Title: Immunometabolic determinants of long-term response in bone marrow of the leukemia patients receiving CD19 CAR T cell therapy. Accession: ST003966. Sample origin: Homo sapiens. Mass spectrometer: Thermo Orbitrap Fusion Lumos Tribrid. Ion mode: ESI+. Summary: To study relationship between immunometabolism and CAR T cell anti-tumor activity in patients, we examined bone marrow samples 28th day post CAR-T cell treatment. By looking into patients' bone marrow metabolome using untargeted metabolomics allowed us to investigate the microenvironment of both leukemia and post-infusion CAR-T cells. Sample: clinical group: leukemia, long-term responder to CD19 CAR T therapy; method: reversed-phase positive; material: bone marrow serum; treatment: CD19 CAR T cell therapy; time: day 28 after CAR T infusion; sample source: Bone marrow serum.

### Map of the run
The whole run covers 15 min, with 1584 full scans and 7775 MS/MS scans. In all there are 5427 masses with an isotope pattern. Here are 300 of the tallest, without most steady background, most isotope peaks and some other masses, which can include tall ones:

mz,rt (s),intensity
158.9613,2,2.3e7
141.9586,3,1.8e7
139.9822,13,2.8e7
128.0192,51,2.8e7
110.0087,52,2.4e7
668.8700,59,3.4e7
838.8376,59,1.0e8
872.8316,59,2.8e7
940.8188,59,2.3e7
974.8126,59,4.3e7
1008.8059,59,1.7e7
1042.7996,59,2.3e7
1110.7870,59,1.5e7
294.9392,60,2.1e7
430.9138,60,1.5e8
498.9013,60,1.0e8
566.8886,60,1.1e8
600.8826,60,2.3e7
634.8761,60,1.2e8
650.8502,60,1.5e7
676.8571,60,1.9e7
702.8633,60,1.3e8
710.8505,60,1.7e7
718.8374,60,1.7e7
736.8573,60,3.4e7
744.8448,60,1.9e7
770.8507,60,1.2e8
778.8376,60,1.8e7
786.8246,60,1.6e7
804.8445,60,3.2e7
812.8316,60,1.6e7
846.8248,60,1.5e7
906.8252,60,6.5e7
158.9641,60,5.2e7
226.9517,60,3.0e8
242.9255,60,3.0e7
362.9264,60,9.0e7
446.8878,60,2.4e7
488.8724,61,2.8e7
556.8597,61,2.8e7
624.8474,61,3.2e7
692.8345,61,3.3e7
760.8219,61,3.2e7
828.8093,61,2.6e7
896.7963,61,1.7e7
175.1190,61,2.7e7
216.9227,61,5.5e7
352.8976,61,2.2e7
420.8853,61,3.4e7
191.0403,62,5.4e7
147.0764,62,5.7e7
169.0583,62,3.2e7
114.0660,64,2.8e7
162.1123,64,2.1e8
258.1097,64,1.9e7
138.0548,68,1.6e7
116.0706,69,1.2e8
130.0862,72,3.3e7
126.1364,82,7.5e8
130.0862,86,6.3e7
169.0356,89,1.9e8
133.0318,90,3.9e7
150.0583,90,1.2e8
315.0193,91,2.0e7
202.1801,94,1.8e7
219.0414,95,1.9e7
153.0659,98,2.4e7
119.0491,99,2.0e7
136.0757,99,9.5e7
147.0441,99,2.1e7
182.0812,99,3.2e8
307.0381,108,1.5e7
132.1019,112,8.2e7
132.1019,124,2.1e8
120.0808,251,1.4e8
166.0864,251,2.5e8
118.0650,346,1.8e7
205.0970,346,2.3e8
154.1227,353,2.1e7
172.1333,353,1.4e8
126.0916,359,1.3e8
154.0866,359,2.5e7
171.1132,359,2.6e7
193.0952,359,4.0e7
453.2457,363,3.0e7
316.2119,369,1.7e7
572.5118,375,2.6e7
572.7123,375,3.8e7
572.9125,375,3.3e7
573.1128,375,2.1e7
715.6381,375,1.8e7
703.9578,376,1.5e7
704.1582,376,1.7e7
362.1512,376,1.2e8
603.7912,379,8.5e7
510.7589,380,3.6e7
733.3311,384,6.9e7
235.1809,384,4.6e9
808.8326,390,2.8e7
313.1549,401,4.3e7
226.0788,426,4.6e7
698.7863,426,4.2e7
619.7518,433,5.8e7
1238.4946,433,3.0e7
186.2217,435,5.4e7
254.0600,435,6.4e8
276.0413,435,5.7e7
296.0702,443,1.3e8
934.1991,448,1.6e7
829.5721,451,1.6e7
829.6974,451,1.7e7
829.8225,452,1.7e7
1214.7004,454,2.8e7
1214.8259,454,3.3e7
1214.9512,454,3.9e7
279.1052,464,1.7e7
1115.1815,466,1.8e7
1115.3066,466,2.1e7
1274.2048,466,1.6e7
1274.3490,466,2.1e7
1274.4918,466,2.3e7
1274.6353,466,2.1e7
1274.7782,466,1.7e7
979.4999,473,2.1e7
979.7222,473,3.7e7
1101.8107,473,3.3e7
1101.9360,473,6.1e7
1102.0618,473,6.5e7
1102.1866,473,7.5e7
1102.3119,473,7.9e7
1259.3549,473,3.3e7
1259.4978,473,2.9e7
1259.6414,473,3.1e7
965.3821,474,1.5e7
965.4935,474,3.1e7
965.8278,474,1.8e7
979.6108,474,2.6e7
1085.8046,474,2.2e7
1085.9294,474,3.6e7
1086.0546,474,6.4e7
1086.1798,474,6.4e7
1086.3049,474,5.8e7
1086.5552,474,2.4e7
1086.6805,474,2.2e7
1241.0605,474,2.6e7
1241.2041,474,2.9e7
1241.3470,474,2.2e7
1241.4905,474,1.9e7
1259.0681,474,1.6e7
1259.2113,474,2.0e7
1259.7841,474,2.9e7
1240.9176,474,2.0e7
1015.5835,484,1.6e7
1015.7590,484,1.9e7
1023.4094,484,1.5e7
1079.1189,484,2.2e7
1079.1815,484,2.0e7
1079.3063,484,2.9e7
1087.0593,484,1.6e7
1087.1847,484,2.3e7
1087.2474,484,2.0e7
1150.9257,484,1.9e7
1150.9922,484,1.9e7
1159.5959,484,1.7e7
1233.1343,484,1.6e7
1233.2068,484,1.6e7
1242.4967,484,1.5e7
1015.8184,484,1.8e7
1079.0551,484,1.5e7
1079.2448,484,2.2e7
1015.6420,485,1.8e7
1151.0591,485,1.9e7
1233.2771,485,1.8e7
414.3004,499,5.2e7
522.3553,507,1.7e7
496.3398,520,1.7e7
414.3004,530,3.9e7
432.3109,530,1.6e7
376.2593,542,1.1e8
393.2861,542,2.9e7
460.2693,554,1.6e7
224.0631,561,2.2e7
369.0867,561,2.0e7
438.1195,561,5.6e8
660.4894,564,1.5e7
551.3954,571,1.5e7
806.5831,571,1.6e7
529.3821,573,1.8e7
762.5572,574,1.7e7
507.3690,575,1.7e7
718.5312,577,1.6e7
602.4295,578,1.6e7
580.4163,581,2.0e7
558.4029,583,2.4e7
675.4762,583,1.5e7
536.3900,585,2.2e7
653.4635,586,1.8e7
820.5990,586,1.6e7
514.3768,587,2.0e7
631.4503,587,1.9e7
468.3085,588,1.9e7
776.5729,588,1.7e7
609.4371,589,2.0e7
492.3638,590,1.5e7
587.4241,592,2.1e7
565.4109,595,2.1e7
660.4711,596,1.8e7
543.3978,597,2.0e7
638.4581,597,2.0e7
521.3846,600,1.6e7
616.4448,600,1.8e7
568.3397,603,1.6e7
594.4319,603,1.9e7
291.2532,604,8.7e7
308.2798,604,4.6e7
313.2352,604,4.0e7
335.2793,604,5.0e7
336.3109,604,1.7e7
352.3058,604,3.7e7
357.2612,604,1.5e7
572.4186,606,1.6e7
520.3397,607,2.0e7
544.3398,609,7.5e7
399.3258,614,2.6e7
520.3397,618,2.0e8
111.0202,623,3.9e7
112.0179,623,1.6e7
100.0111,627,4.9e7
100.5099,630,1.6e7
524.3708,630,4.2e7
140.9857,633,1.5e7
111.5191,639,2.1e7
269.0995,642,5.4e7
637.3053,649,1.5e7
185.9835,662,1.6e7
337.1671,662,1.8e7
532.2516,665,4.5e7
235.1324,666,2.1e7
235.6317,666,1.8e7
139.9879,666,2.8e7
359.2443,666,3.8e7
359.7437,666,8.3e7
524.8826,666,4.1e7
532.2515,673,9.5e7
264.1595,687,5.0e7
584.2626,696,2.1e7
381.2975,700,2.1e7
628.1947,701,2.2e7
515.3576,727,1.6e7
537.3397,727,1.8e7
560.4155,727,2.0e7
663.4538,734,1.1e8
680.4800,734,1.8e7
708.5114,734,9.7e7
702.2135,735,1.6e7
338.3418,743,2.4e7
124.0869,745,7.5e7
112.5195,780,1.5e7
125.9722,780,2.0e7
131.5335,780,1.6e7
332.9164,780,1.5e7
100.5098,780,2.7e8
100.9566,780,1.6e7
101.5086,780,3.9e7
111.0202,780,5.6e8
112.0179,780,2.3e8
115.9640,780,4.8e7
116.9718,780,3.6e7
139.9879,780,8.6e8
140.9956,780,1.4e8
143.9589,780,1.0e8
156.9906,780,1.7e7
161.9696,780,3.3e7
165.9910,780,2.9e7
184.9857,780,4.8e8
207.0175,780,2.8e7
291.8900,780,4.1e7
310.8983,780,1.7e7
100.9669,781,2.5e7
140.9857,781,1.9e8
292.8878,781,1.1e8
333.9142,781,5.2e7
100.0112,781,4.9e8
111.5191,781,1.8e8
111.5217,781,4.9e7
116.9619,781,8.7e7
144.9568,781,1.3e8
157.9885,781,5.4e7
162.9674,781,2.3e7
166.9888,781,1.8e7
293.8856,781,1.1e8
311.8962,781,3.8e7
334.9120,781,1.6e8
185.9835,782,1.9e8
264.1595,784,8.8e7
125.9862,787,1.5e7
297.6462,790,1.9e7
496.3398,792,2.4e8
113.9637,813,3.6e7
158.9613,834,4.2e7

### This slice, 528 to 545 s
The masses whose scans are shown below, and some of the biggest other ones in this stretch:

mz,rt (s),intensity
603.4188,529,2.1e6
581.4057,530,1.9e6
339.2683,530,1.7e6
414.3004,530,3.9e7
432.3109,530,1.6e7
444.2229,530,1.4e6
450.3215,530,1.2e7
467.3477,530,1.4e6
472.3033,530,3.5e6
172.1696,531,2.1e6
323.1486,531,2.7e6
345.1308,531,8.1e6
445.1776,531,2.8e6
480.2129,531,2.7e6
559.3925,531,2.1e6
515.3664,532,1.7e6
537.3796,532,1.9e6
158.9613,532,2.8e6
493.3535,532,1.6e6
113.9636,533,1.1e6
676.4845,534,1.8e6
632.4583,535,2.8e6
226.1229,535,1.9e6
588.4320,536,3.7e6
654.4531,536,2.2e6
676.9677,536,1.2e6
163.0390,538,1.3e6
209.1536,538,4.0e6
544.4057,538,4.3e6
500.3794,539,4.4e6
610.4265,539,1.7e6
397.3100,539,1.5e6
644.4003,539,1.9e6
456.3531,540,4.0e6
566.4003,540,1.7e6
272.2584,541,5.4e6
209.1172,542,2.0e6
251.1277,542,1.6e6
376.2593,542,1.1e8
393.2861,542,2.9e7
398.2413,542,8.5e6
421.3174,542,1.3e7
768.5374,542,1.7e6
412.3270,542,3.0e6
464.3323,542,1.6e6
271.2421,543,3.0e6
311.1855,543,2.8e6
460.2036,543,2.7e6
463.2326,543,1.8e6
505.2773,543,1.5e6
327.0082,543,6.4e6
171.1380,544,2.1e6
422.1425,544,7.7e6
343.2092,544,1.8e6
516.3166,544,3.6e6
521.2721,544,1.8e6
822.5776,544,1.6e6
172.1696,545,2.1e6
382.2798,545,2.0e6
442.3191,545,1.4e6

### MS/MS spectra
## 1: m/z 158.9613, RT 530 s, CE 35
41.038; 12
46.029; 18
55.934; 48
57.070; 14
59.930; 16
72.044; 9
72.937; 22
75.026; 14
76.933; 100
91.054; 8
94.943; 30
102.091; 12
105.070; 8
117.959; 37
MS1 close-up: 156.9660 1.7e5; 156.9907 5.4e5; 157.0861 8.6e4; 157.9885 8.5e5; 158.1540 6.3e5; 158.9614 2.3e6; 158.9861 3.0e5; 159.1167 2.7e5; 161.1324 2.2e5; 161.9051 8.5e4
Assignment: No annotation.

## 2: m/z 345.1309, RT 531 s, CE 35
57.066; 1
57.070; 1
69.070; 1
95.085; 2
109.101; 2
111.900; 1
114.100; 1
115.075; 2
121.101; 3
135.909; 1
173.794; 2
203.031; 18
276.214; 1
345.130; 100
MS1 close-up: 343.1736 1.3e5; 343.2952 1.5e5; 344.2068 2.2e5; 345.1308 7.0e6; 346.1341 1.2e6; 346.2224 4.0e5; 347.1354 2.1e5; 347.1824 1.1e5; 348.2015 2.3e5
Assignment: Ion C17H22NaO6+, likely [M+Na]+ of C17H22O6; structure open. Confidence 0.93. Likely class: Benzene and substituted derivatives. This ion alone may not settle the call.
Peak assignments: 345.130: precursor | 203.031: C9H8NaO4+ (loss of C8H14O2) | 121.101: C9H13+ | 115.075: C6H11O2+ | 109.101: C8H13+ | 95.085: C7H11+ | 69.070: C5H9+ | 57.070: C4H9+

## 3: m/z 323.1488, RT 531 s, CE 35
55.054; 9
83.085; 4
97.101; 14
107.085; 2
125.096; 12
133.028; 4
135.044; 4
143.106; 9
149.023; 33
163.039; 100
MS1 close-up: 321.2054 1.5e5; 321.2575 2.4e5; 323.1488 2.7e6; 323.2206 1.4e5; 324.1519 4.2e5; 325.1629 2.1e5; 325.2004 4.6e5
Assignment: Elutes with scan 2, and together they fit one molecule, C17H22O6, as [M+Na]+ there and [M+H]+ here. That would make the ion C17H23O6+.
Peak assignments: 163.039: C9H7O3+ (loss of C8H16O3) | 149.023: C8H5O3+ (loss of C9H18O3) | 143.106: C8H15O2+ (loss of C9H8O4) | 133.028: C8H5O2+ (loss of C9H18O4) | 125.096: C8H13O+ (loss of C9H10O5) | 97.101: C7H13+ | 83.085: C6H11+ | 55.054: C4H7+

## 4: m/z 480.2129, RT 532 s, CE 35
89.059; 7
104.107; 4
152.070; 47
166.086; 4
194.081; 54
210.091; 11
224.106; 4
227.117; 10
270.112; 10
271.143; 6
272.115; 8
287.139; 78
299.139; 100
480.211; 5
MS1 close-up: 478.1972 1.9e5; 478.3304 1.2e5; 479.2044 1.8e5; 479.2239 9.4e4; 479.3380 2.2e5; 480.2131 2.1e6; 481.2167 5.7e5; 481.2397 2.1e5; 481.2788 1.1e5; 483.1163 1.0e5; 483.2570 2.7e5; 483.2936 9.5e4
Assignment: Ion C26H30N3O6+, likely [M+H]+ of C26H29N3O6; structure open. Confidence 0.92. Likely class: Tetrapyrroles and derivatives.
Peak assignments: 480.211: precursor | 299.139: C17H19N2O3+ (loss of C9H11NO3) | 287.139: C16H19N2O3+ (loss of C10H11NO3) | 271.143: C16H19N2O2+ | 270.112: C16H16NO3+ | 227.117: C14H15N2O+ | 210.091: C14H12NO+ | 194.081: C10H12NO3+ | 166.086: C9H12NO2+ | 152.070: C8H10NO2+ | 104.107: C5H14NO+
Chance of each structure for C26H29N3O6 [M+H]+: C=CC1=C(C)C(=O)NC1=Cc1[nH]c(Cc2[nH]c(C=O)c(C)c2CCC(=O)O)c(CCC(=O)O)c1C, p=15% | C=CC1=C(C)C(=Cc2[nH]c(Cc3[nH]c(C=O)c(C)c3CCC(=O)O)c(CCC(=O)O)c2C)NC1=O, p=15% | not listed, p=70%

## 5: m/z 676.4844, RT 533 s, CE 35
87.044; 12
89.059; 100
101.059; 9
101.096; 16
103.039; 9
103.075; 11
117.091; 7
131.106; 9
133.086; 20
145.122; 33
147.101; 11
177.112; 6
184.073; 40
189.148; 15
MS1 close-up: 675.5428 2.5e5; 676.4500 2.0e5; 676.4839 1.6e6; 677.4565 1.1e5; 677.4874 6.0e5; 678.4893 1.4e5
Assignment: Low-mass fragments fit 147.101 C7H15O3+, 145.122 C8H17O2+, 133.086 C6H13O3+, 131.106 C7H15O2+, 117.091 C6H13O2+, 103.075 C5H11O2+, 103.039 C4H7O3+, 101.096 C6H13O+, 101.059 C5H9O2+, 89.059 C4H9O2+, 87.044 C4H7O2+. Often a marker: 133.086 (polyethylene glycol unit), 89.059 (polyethylene glycol unit); isomers are possible.

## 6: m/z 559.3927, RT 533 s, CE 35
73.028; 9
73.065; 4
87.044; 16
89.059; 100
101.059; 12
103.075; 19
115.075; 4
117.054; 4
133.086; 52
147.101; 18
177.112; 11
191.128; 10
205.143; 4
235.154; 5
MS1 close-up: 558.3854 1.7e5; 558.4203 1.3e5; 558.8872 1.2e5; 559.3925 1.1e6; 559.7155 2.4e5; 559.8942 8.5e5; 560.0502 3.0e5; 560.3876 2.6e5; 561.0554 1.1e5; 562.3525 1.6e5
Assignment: Low-mass fragments fit 147.101 C7H15O3+, 133.086 C6H13O3+, 103.075 C5H11O2+, 101.059 C5H9O2+, 89.059 C4H9O2+, 87.044 C4H7O2+, 73.028 C3H5O2+. Often a marker: 133.086 (polyethylene glycol unit), 89.059 (polyethylene glycol unit); isomers are possible. The spectrum may be mixed.

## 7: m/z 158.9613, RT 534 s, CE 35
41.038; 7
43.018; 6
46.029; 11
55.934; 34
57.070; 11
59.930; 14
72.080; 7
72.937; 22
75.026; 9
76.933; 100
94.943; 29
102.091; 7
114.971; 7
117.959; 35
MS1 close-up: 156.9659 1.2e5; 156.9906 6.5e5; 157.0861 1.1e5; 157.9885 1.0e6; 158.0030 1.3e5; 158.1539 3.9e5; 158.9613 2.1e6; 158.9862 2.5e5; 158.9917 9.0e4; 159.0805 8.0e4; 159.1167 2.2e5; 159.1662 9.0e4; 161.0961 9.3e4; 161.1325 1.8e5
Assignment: Unassigned.

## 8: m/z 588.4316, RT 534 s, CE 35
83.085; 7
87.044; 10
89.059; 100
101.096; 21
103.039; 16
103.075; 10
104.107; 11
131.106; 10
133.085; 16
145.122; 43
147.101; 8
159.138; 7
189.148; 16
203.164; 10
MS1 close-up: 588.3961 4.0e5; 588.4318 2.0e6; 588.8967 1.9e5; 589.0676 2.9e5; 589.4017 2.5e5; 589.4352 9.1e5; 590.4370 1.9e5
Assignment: Tentatively CCCCOCCOCCOCCOCCOCCOCCOCCOCCOCCOCCOCCCC (C28H58O11, [M+NH4]+). Confidence 0.64.
Peak assignments: 203.164: C11H23O3+ | 189.148: C10H21O3+ | 159.138: C9H19O2+ | 147.101: C7H15O3+ | 145.122: C8H17O2+ | 133.085: C6H13O3+ | 131.106: C7H15O2+ | 103.075: C5H11O2+ | 103.039: C4H7O3+ | 101.096: C6H13O+ | 89.059: C4H9O2+ | 87.044: C4H7O2+ | 83.085: C6H11+
Chance of each structure for C28H58O11 [M+NH4]+: CCCCOCCOCCOCCOCCOCCOCCOCCOCCOCCOCCOCCCC, p=64% | not listed, p=36%

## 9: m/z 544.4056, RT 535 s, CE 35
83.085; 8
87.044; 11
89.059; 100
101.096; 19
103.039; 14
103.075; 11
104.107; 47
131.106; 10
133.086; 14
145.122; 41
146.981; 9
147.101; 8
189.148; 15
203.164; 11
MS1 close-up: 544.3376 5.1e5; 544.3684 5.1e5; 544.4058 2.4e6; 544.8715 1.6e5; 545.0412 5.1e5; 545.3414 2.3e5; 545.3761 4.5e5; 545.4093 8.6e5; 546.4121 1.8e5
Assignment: Tentative composition C26H58NO10+. Confidence 0.72.
Peak assignments: 203.164: C11H23O3+ | 189.148: C10H21O3+ | 147.101: C7H15O3+ | 145.122: C8H17O2+ | 133.086: C6H13O3+ | 131.106: C7H15O2+ | 103.075: C5H11O2+ | 103.039: C4H7O3+ | 101.096: C6H13O+ | 89.059: C4H9O2+ | 87.044: C4H7O2+ | 83.085: C6H11+

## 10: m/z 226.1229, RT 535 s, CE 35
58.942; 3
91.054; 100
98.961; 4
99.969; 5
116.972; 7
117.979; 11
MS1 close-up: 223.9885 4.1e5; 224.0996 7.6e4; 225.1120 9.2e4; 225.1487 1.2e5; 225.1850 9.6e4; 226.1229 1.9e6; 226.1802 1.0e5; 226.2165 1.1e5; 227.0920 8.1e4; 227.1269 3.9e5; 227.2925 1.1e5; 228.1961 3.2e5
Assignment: Composition C15H16NO+; not identified further. Confidence 0.93. Likely class: Benzene and substituted derivatives.
Peak assignments: 91.054: C7H7+ (loss of C8H9NO)

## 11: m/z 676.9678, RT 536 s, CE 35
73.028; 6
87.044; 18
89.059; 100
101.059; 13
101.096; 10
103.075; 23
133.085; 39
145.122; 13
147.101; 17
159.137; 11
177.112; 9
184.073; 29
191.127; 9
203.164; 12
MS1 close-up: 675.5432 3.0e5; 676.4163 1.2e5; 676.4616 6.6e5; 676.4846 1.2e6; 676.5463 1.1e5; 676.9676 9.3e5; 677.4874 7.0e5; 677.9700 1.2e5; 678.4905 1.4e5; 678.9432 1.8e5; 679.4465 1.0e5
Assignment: Low-mass fragments fit 159.137 C9H19O2+, 147.101 C7H15O3+, 145.122 C8H17O2+, 133.085 C6H13O3+, 103.075 C5H11O2+, 101.096 C6H13O+, 101.059 C5H9O2+, 89.059 C4H9O2+, 87.044 C4H7O2+, 73.028 C3H5O2+. Often a marker: 133.085 (polyethylene glycol unit), 89.059 (polyethylene glycol unit); isomers are possible. The spectrum may be mixed.

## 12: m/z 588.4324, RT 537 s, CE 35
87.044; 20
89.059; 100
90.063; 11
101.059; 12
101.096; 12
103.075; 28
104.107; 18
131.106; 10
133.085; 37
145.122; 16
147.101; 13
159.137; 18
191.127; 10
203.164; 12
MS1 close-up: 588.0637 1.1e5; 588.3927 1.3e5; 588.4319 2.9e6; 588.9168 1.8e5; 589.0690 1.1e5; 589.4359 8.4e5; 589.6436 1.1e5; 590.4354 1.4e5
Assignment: Ion C28H62NO11+, likely [M+NH4]+ of C28H58O11; structure open. Confidence 0.90. Likely class: Organooxygen compounds. A better scan would help confirm this.
Peak assignments: 203.164: C11H23O3+ | 191.127: C9H19O4+ | 159.137: C9H19O2+ | 147.101: C7H15O3+ | 145.122: C8H17O2+ | 133.085: C6H13O3+ | 131.106: C7H15O2+ | 103.075: C5H11O2+ | 101.096: C6H13O+ | 101.059: C5H9O2+ | 89.059: C4H9O2+ | 87.044: C4H7O2+
Chance of each structure for C28H58O11 [M+NH4]+: CCC(C)COCCOCCOCCOCCOCCOCCOCCOCCOCCOCCOC(C)C, p=8% | CCCCOCCOCCOCCOCCOCCOCCOCCOCCOCCOCCOCCCC, p=4% | not listed, p=88%

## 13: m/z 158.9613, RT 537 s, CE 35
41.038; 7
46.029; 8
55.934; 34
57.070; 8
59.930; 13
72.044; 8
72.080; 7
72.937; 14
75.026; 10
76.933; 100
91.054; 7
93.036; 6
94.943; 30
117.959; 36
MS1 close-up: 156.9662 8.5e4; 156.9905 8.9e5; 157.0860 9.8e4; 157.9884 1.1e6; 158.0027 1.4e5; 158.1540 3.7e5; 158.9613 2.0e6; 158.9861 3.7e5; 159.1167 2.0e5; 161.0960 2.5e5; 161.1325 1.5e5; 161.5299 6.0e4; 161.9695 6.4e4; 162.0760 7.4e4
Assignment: No annotation.

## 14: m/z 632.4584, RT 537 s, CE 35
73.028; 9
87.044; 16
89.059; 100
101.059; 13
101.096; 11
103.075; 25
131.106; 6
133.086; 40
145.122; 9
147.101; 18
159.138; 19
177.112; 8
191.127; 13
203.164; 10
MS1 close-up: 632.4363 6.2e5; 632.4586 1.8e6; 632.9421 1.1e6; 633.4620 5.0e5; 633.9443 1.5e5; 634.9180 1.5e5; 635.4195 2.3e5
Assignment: Ion C30H66NO12+, likely [M+NH4]+ of C30H62O12; structure open. Confidence 0.97. Likely class: Organooxygen compounds.
Peak assignments: 203.164: C11H23O3+ | 191.127: C9H19O4+ | 177.112: C8H17O4+ | 159.138: C9H19O2+ | 147.101: C7H15O3+ | 145.122: C8H17O2+ | 133.086: C6H13O3+ | 131.106: C7H15O2+ | 103.075: C5H11O2+ | 101.096: C6H13O+ | 101.059: C5H9O2+ | 89.059: C4H9O2+ | 87.044: C4H7O2+ | 73.028: C3H5O2+

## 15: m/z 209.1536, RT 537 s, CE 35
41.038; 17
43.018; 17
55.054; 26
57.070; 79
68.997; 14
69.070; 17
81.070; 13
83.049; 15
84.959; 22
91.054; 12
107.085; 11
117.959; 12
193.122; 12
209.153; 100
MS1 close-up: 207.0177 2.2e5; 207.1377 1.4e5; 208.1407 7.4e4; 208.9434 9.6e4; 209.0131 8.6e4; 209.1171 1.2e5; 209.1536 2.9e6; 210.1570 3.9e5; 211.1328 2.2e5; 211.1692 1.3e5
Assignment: Composition C13H21O2+; not identified further. Confidence 0.99.
Peak assignments: 209.153: precursor | 193.122: C12H17O2+ (loss of CH4) | 107.085: C8H11+ (loss of C5H10O2) | 91.054: C7H7+ (loss of C6H14O2) | 83.049: C5H7O+ (loss of C8H14O) | 81.070: C6H9+ (loss of C7H12O2) | 69.070: C5H9+ (loss of C8H12O2) | 68.997: C3HO2+ (loss of C10H20) | 57.070: C4H9+ (loss of C9H12O2) | 55.054: C4H7+ (loss of C9H14O2) | 43.018: C2H3O+ (loss of C11H18O) | 41.038: C3H5+ (loss of C10H16O2)

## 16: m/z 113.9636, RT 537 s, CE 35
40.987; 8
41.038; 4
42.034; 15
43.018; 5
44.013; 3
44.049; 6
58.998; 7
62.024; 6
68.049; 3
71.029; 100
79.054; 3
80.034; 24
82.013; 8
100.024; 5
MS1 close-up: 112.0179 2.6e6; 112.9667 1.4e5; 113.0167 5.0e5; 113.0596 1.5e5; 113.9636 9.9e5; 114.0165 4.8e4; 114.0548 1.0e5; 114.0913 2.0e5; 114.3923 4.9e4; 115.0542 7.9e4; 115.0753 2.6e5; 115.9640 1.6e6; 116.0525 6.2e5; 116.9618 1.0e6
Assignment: No annotation.

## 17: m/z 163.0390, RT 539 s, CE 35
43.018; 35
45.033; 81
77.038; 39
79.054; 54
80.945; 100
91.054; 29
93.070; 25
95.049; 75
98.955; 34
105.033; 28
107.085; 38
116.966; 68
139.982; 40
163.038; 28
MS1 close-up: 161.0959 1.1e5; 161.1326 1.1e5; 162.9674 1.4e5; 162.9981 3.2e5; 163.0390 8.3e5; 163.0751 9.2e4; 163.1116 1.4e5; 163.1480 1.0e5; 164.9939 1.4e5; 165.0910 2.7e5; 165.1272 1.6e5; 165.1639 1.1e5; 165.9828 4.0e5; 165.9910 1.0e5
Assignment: Tentative composition C9H7O3+.

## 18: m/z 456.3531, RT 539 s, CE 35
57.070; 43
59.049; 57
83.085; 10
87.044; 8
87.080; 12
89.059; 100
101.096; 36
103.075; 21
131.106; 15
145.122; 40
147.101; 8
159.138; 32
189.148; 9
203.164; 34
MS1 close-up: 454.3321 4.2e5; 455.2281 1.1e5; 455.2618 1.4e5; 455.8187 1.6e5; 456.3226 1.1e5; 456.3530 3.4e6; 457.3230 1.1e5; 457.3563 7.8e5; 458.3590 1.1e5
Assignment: Ion C22H50NO8+, likely [M+NH4]+ of C22H46O8; structure open. Confidence 0.96. Likely class: Organooxygen compounds.
Peak assignments: 203.164: C11H23O3+ | 189.148: C10H21O3+ | 159.138: C9H19O2+ | 147.101: C7H15O3+ | 145.122: C8H17O2+ | 131.106: C7H15O2+ | 103.075: C5H11O2+ | 101.096: C6H13O+ | 89.059: C4H9O2+ | 87.080: C5H11O+ | 87.044: C4H7O2+ | 83.085: C6H11+ | 59.049: C3H7O+ | 57.070: C4H9+

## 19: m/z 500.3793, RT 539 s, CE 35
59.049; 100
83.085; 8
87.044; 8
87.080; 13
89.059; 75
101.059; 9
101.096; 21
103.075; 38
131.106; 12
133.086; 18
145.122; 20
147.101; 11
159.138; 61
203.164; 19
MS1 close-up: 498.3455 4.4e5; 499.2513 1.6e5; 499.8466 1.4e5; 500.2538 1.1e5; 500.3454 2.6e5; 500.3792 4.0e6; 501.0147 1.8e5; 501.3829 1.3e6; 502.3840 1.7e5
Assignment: Tentatively CCCCOCCOCCOCCOCCOCCOCCOCCOCCOCCCC or a related isomer (C24H50O9, [M+NH4]+). Confidence 0.51. Likely class: Organooxygen compounds.
Peak assignments: 203.164: C11H23O3+ | 159.138: C9H19O2+ | 147.101: C7H15O3+ | 145.122: C8H17O2+ | 133.086: C6H13O3+ | 131.106: C7H15O2+ | 103.075: C5H11O2+ | 101.096: C6H13O+ | 101.059: C5H9O2+ | 89.059: C4H9O2+ | 87.080: C5H11O+ | 87.044: C4H7O2+ | 83.085: C6H11+ | 59.049: C3H7O+
Chance of each structure for C24H50O9 [M+NH4]+: CCCCOCCOCCOCCOCCOCCOCCOCCOCCOCCCC, p=28% | CCCCOCCOCCOCC(C)OCC(C)OCC(C)OCC(C)OCCOCCO (in silico), p=3% | not listed, p=69%

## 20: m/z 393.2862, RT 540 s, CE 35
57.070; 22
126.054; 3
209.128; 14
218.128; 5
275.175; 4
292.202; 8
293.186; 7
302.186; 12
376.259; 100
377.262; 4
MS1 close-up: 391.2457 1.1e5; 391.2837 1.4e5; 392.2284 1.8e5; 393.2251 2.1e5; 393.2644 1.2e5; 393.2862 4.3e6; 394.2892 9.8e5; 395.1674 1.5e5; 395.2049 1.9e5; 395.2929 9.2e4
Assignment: Tentatively CC(C)(C)C(=O)Nc1cc(NC(=O)C(C)(C)C)cc(NC(=O)C(C)(C)C)c1 or a related isomer (C21H33N3O3, [M+NH4]+). Confidence 0.51. Likely class: Benzene and substituted derivatives.
Peak assignments: 376.259: C21H34N3O3+ (loss of NH3) | 302.186: C19H26O3+• | 293.186: C16H25N2O3+ (loss of C5H12N2) | 292.202: C16H26N3O2+ (loss of C5H11NO) | 275.175: C16H23N2O2+ (loss of C5H14N2O) | 218.128: C12H16N3O+ (loss of C9H21NO2) | 209.128: C11H17N2O2+ (loss of C10H20N2O) | 57.070: C4H9+
Chance of each structure for C21H33N3O3 [M+NH4]+: CC(C)(C)C(=O)Nc1cc(NC(=O)C(C)(C)C)cc(NC(=O)C(C)(C)C)c1, p=38% | not listed, p=62%

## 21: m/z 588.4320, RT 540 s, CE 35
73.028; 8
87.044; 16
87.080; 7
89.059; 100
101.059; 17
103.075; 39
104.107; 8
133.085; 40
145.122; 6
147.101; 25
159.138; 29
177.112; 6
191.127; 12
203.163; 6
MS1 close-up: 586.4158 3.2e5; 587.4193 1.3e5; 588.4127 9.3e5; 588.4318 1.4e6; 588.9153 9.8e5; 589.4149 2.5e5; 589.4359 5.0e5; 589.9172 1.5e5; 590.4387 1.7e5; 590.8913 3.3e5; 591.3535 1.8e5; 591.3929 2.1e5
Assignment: Ion C28H62NO11+, likely [M+NH4]+ of C28H58O11; structure open. Confidence 0.94. Likely class: Organooxygen compounds.
Peak assignments: 203.163: C11H23O3+ | 191.127: C9H19O4+ | 177.112: C8H17O4+ | 159.138: C9H19O2+ | 147.101: C7H15O3+ | 145.122: C8H17O2+ | 133.085: C6H13O3+ | 103.075: C5H11O2+ | 101.059: C5H9O2+ | 89.059: C4H9O2+ | 87.080: C5H11O+ | 87.044: C4H7O2+ | 73.028: C3H5O2+
Chance of each structure for C28H58O11 [M+NH4]+: CCC(C)COCCOCCOCCOCCOCCOCCOCCOCCOCCOCCOC(C)C, p=10% | CCCCOCCOCCOCCOCCOCCOCCOCCOCCOCCOCCOCCCC, p=5% | not listed, p=85%

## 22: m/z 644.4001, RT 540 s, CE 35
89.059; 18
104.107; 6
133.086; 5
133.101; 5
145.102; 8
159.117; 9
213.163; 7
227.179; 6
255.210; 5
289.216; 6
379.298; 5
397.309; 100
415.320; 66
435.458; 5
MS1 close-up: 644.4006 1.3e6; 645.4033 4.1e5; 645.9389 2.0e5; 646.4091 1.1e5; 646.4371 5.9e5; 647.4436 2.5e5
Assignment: Ion C33H58NO11+, likely [M+NH4]+ of C33H54O11; structure open. Some main peaks are unassigned, so the spectrum may be mixed.

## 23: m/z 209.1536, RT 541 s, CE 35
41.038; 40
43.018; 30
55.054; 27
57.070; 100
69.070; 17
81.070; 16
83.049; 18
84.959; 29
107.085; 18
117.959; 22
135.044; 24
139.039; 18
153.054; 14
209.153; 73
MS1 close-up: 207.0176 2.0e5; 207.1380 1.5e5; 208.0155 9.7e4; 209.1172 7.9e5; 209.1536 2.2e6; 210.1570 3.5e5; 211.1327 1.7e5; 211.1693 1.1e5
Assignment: Ion C13H21O2+, likely [M+H]+ of C13H20O2; structure open. Confidence 0.88.
Peak assignments: 209.153: precursor | 107.085: C8H11+ (loss of C5H10O2) | 83.049: C5H7O+ (loss of C8H14O) | 81.070: C6H9+ (loss of C7H12O2) | 69.070: C5H9+ (loss of C8H12O2) | 57.070: C4H9+ (loss of C9H12O2) | 55.054: C4H7+ (loss of C9H14O2) | 43.018: C2H3O+ (loss of C11H18O) | 41.038: C3H5+ (loss of C10H16O2)

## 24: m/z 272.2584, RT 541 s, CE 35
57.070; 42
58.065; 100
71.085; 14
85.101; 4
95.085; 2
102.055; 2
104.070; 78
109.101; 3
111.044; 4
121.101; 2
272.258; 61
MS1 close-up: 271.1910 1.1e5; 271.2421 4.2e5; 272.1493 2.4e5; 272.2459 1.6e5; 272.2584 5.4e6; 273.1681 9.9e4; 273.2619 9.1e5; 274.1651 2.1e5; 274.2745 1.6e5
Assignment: [M+H]+ of C16H33NO2; probably 2-(Dodecyldimethylammonio)acetate, CCCCCCCCCCCC[N+](C)(C)CC(=O)[O-] or a near isomer. Confidence 0.82. Likely class: Carboxylic acids and derivatives.
Peak assignments: 272.258: precursor | 104.070: C4H10NO2+ (loss of C12H24) | 71.085: C5H11+ | 58.065: C3H8N+ | 57.070: C4H9+

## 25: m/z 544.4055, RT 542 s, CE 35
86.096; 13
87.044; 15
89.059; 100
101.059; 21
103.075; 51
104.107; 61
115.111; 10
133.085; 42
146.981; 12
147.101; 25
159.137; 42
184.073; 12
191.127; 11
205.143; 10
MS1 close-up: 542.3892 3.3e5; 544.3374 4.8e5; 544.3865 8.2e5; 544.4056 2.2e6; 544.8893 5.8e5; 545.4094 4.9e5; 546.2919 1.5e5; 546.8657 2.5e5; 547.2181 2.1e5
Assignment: Tentative composition C26H58NO10+. Confidence 0.72.
Peak assignments: 205.143: C10H21O4+ | 191.127: C9H19O4+ | 159.137: C9H19O2+ | 147.101: C7H15O3+ | 133.085: C6H13O3+ | 115.111: C7H15O+ | 103.075: C5H11O2+ | 101.059: C5H9O2+ | 89.059: C4H9O2+ | 87.044: C4H7O2+

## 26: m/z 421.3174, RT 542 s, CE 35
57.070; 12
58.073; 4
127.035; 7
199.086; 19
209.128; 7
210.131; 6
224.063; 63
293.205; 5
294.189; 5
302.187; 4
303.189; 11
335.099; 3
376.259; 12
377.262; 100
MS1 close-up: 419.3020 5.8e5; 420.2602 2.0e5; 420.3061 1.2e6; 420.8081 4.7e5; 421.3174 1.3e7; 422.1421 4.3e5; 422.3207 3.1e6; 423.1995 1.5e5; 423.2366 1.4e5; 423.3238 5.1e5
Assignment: Precursor loses C2H7N to 376.259. Low-mass fragments fit 57.070 C4H9+.

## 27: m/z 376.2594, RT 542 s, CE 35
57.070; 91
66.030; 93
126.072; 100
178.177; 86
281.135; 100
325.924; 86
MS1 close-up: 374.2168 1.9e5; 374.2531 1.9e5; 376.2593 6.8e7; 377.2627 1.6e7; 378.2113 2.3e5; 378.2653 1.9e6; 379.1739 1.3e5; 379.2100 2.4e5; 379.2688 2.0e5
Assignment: Elutes with scan 20, and the two masses fit one molecule, C21H33N3O3, as [M+NH4]+ there and [M+H]+ here. The ion is then C21H34N3O3+.

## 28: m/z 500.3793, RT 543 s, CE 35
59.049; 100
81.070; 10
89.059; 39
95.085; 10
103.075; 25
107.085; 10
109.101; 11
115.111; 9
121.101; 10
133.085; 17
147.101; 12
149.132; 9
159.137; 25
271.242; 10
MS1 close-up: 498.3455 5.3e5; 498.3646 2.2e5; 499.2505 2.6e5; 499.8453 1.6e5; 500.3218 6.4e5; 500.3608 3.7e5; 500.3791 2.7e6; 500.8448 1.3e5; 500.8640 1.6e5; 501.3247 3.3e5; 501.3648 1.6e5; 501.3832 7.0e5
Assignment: Ion C24H54NO9+, likely [M+NH4]+ of C24H50O9; structure open. Confidence 0.88.
Peak assignments: 271.242: C20H31+ | 159.137: C9H19O2+ | 149.132: C11H17+ | 147.101: C7H15O3+ | 133.085: C6H13O3+ | 121.101: C9H13+ | 115.111: C7H15O+ | 109.101: C8H13+ | 107.085: C8H11+ | 103.075: C5H11O2+ | 95.085: C7H11+ | 89.059: C4H9O2+ | 81.070: C6H9+ | 59.049: C3H7O+

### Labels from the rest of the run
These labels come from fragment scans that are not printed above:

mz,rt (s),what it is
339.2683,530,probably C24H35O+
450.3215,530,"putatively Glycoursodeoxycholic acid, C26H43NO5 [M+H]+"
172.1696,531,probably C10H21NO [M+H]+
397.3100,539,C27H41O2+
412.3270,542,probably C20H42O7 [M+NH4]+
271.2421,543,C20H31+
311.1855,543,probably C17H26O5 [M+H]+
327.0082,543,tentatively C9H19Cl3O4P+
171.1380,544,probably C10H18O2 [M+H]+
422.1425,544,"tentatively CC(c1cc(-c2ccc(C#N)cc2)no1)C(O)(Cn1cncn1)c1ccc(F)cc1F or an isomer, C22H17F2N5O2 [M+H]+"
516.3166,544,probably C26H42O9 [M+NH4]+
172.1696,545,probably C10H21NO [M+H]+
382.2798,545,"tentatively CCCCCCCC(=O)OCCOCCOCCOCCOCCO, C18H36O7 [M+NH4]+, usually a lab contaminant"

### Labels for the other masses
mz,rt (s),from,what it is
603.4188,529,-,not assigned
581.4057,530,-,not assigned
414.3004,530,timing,probably [M+H-2H2O]+ of the molecule that gives 450.3215 (putatively Glycoursodeoxycholic acid)
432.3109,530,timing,probably [M+H-H2O]+ of the molecule that gives 450.3215 (putatively Glycoursodeoxycholic acid)
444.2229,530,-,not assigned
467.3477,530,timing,probably [M+NH4]+ of the molecule that gives 450.3215 (putatively Glycoursodeoxycholic acid)
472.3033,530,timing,probably [M+Na]+ of the molecule that gives 450.3215 (putatively Glycoursodeoxycholic acid)
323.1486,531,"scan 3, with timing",probably [M+H]+ of the molecule that gives 345.1308 (C17H22O6)
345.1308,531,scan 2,probably C17H22O6 [M+Na]+
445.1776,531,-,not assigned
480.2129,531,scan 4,probably C26H29N3O6 [M+H]+
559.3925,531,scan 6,not assigned
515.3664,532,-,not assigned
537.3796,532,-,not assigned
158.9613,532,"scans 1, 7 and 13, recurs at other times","not assigned (perhaps background, or a peak's tail)"
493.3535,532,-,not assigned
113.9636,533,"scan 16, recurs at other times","not assigned (perhaps background, or a peak's tail)"
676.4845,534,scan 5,not assigned
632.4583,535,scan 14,probably C30H62O12 [M+NH4]+
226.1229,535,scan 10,C15H16NO+
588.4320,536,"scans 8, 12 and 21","tentatively CCCCOCCOCCOCCOCCOCCOCCOCCOCCOCCOCCOCCCC, C28H58O11 [M+NH4]+, usually a lab contaminant"
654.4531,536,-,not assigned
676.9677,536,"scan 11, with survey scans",probably an isotope peak of 676.4630
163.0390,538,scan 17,tentatively C9H7O3+
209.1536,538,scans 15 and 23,probably C13H20O2 [M+H]+
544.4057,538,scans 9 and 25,tentatively C26H58NO10+
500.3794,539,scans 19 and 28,"tentatively CCCCOCCOCCOCCOCCOCCOCCOCCOCCOCCCC or an isomer, C24H50O9 [M+NH4]+, usually a lab contaminant"
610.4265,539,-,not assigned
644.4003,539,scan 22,probably C33H54O11 [M+NH4]+ (the spectrum may be mixed)
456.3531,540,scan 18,probably C22H46O8 [M+NH4]+
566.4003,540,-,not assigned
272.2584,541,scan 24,"likely 2-(Dodecyldimethylammonio)acetate or an isomer, C16H33NO2 [M+H]+, usually a lab contaminant"
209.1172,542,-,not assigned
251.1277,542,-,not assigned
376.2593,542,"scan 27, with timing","probably [M+H]+ of the molecule that gives 393.2861 (C21H33N3O3), usually a lab contaminant"
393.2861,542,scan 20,"tentatively CC(C)(C)C(=O)Nc1cc(NC(=O)C(C)(C)C)cc(NC(=O)C(C)(C)C)c1 or an isomer, C21H33N3O3 [M+NH4]+, usually a lab contaminant"
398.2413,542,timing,"probably [M+Na]+ of the molecule that gives 393.2861 (C21H33N3O3), usually a lab contaminant"
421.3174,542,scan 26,not assigned
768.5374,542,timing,"probably [2M+NH4]+ of the molecule that gives 393.2861 (C21H33N3O3), usually a lab contaminant"
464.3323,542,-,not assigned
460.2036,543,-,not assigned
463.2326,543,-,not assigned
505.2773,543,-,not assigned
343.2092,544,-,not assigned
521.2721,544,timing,probably [M+Na]+ of the molecule that gives 516.3166 (C26H42O9)
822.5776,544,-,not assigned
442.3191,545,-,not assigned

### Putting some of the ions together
- At 530 s, 5 masses probably come from one molecule, putatively Glycoursodeoxycholic acid (C26H43NO5): 450.3215 [M+H]+, 472.3033 [M+Na]+, 467.3477 [M+NH4]+, 432.3109 [M+H-H2O]+ and 414.3004 [M+H-2H2O]+.
- At 531 s, 2 masses probably come from one molecule, C17H22O6: 345.1308 [M+Na]+ and 323.1486 [M+H]+.
- At 542 s, 4 masses probably come from one molecule, tentatively CC(C)(C)C(=O)Nc1cc(NC(=O)C(C)(C)C)cc(NC(=O)C(C)(C)C)c1 or an isomer (C21H33N3O3), usually a lab contaminant: 393.2861 [M+NH4]+, 376.2593 [M+H]+, 398.2413 [M+Na]+ and 768.5374 [2M+NH4]+.
- At 544 s, 2 masses probably come from one molecule, C26H42O9: 516.3166 [M+NH4]+ and 521.2721 [M+Na]+.